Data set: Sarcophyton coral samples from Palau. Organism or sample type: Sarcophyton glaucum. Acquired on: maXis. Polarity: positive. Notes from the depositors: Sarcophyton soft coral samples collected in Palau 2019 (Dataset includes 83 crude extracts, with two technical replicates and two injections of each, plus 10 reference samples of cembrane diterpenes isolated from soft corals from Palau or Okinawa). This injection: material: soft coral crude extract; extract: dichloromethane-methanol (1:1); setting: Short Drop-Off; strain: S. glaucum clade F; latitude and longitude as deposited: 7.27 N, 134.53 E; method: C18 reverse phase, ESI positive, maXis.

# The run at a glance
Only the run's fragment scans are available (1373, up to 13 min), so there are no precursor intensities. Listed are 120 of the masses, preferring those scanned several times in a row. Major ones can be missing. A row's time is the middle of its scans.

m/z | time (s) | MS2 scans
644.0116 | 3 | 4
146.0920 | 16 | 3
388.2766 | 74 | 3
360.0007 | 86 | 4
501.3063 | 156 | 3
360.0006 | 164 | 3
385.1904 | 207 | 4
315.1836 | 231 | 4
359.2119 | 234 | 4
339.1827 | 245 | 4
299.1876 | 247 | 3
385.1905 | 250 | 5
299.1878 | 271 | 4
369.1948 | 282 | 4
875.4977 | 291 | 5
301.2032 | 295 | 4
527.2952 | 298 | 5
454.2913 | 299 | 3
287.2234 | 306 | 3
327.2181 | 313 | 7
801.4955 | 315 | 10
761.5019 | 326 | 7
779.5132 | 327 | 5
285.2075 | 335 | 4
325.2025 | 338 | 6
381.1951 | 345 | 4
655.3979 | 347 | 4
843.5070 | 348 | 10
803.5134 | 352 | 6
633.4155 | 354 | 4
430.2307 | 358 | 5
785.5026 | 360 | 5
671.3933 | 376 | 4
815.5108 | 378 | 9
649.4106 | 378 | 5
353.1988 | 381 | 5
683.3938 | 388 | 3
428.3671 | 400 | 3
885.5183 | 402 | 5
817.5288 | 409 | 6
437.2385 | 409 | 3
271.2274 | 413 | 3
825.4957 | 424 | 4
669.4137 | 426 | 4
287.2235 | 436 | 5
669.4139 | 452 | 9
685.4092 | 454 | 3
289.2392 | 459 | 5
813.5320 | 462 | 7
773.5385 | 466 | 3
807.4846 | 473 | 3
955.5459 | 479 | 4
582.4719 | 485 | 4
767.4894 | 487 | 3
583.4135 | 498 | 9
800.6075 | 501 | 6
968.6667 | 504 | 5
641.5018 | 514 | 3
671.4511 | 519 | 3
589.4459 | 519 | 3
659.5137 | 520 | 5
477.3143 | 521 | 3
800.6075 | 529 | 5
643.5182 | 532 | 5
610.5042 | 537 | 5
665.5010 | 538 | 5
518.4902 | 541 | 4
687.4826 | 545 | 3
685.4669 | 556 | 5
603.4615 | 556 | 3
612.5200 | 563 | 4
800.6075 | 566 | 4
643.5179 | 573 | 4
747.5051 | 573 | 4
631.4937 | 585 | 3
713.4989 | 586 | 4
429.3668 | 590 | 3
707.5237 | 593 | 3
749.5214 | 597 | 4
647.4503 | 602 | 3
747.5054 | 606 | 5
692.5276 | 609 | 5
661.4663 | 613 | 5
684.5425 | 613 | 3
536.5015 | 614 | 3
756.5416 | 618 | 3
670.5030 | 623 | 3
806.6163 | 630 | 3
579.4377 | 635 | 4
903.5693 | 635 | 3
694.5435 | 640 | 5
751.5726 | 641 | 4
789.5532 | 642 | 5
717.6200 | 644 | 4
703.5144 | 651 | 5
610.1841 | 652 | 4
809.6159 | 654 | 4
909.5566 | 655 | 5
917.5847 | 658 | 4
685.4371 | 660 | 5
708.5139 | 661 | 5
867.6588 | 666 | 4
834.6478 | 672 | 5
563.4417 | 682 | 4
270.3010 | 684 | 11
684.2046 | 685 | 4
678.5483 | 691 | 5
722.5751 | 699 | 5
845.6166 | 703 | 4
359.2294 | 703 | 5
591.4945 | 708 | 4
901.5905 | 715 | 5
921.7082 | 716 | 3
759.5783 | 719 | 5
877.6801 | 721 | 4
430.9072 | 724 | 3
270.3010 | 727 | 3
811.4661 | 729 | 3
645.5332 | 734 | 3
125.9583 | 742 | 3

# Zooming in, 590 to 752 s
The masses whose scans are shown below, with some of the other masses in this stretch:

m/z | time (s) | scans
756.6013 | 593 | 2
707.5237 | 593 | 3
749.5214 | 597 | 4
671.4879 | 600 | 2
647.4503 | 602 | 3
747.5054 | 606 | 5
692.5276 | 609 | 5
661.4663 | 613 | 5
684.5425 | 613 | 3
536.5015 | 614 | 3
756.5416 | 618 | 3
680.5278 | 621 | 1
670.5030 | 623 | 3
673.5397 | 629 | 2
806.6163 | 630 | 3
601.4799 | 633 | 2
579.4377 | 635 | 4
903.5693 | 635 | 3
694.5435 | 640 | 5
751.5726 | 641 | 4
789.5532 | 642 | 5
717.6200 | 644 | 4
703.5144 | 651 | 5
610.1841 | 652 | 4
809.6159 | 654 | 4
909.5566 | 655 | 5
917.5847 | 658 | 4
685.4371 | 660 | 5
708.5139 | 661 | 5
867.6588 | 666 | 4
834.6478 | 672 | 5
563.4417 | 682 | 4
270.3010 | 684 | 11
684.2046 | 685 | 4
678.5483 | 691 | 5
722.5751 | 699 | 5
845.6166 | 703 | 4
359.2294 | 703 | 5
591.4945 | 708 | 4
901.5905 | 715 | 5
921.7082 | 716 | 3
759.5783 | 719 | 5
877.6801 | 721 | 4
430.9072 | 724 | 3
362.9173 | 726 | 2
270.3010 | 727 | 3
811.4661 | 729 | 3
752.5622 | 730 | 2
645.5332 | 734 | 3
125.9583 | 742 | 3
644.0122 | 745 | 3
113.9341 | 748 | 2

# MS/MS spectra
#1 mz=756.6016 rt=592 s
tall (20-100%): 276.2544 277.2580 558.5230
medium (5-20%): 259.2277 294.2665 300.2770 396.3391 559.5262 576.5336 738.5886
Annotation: Ion formula probably C43H82NO9+. This scan alone may not settle the call.

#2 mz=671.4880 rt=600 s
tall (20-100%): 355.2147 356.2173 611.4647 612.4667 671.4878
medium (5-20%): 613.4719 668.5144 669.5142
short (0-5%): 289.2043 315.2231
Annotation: Tentatively Uvaricin, CCCCCCCCCCC(OC(C)=O)C1CCC(C2CCC(C(O)CCCCCCCCCCCCC3=CC(C)OC3=O)O2)O1 or a related isomer (C39H68O7, [M+Na]+).

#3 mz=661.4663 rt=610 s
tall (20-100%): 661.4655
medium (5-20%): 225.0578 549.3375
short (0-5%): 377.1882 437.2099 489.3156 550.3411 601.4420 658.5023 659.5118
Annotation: Ion formula probably C37H66NaO8+.

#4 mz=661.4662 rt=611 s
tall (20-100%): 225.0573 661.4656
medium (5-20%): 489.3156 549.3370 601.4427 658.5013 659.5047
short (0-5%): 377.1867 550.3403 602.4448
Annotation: Ion formula probably C37H66NaO8+. This scan alone may not settle the call.

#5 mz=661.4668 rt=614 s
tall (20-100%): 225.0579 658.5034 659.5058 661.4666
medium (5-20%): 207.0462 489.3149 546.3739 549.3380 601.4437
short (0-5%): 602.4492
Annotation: Ion formula probably C37H66NaO8+. This scan alone may not settle the call.

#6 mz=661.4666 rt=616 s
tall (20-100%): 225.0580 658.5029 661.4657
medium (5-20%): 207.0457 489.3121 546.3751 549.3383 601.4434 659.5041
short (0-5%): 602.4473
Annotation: Ion formula probably C37H66NaO8+.

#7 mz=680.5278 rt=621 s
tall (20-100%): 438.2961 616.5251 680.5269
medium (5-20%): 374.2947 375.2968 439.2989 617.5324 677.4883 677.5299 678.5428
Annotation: No annotation.

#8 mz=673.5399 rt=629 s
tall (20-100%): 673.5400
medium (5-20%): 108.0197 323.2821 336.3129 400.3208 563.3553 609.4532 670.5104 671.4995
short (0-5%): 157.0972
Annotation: Ion formula probably C42H73O6+. This scan alone may not settle the call.

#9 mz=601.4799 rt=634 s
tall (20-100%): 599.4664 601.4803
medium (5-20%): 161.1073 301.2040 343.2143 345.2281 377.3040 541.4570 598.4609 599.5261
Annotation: Precursor loses C2H4O2 to 541.4570. Fragments with one fitting formula: 161.1073 C10H13N2+.

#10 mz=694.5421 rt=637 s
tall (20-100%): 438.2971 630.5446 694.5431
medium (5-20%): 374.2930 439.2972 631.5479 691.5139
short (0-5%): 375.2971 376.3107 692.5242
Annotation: Reads as inorganic or metal-containing ion. This scan alone may not settle the call.

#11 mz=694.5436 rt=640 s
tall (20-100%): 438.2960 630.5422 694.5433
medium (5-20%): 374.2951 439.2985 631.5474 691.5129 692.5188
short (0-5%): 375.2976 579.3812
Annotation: Reads as inorganic or metal-containing ion. This scan alone may not settle the call.

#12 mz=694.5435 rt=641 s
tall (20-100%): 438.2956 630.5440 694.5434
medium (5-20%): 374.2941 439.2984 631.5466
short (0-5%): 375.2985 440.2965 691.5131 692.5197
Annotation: Reads as inorganic or metal-containing ion. This scan alone may not settle the call.

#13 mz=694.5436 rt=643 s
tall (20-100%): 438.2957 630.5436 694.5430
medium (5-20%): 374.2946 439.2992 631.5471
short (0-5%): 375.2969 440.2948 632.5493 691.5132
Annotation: Reads as inorganic or metal-containing ion. This scan alone may not settle the call.

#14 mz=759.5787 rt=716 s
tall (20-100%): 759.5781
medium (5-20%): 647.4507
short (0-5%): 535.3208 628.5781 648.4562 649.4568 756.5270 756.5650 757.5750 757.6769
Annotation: Ion formula probably C46H79O8+.
Peak assignments: 759.5781: C46H79O8+ precursor; 647.4507: C38H63O8+ (loss of C8H16)

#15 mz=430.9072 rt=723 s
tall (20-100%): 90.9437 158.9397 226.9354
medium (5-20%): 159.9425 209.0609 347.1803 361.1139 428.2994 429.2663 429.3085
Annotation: Reads as inorganic or metal-containing ion.

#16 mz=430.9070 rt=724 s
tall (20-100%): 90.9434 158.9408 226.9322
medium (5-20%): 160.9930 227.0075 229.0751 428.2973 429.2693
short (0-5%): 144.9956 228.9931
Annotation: Reads as inorganic or metal-containing ion.

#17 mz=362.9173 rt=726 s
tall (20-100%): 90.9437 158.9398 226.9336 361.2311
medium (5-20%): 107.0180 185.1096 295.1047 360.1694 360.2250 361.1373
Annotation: Reads as inorganic or metal-containing ion.

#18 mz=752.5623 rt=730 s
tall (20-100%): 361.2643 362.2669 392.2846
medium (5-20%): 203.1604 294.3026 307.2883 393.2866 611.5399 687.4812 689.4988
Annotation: The ion is C43H79NO7P+. This scan alone may not settle the call.
Peak assignments: 611.5399: C41H71O3+ (loss of C2H8NO4P)

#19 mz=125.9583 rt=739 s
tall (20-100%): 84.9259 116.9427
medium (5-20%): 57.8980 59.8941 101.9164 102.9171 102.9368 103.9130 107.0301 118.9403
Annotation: Reads as inorganic or metal-containing ion.

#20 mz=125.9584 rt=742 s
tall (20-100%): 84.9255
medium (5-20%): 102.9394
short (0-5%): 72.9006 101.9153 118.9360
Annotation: Reads as inorganic or metal-containing ion.

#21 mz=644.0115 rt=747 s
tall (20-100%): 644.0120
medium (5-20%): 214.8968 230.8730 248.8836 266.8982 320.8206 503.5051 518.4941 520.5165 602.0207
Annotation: Reads as inorganic or metal-containing ion.

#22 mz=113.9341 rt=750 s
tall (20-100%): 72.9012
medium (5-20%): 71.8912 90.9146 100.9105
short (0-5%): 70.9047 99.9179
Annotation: Reads as inorganic or metal-containing ion.

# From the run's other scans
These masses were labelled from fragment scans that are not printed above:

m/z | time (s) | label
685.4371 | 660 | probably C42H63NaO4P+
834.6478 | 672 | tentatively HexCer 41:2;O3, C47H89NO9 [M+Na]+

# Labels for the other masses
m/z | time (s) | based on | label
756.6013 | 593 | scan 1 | tentatively C43H82NO9+
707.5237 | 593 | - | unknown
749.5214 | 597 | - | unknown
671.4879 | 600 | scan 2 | tentatively Uvaricin or an isomer, C39H68O7 [M+Na]+
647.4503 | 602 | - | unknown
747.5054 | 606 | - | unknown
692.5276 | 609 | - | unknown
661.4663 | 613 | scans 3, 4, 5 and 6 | tentatively C37H66NaO8+
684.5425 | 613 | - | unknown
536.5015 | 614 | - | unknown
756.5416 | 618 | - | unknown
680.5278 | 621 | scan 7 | unknown
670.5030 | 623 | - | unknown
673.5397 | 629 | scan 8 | tentatively C42H73O6+
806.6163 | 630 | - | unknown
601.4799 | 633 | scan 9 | unknown
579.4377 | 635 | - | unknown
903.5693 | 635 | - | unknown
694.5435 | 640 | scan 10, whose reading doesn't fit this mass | unknown
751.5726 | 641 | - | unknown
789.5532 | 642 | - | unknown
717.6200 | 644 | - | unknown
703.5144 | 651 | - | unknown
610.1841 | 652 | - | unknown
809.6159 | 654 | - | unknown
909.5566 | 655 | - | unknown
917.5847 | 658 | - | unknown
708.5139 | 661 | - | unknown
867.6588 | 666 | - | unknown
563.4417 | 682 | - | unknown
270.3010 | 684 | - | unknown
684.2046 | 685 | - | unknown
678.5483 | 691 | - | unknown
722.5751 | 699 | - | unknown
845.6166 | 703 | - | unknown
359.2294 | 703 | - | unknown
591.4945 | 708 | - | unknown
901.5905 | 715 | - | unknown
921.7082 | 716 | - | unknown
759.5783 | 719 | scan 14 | tentatively C46H79O8+
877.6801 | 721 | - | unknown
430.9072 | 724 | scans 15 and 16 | probably an inorganic or metal-containing ion
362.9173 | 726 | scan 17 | probably an inorganic or metal-containing ion
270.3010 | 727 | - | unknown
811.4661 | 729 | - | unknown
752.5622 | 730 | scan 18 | probably C43H79NO7P+
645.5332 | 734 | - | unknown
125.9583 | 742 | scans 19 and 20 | probably an inorganic or metal-containing ion
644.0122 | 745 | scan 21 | probably an inorganic or metal-containing ion
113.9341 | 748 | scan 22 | probably an inorganic or metal-containing ion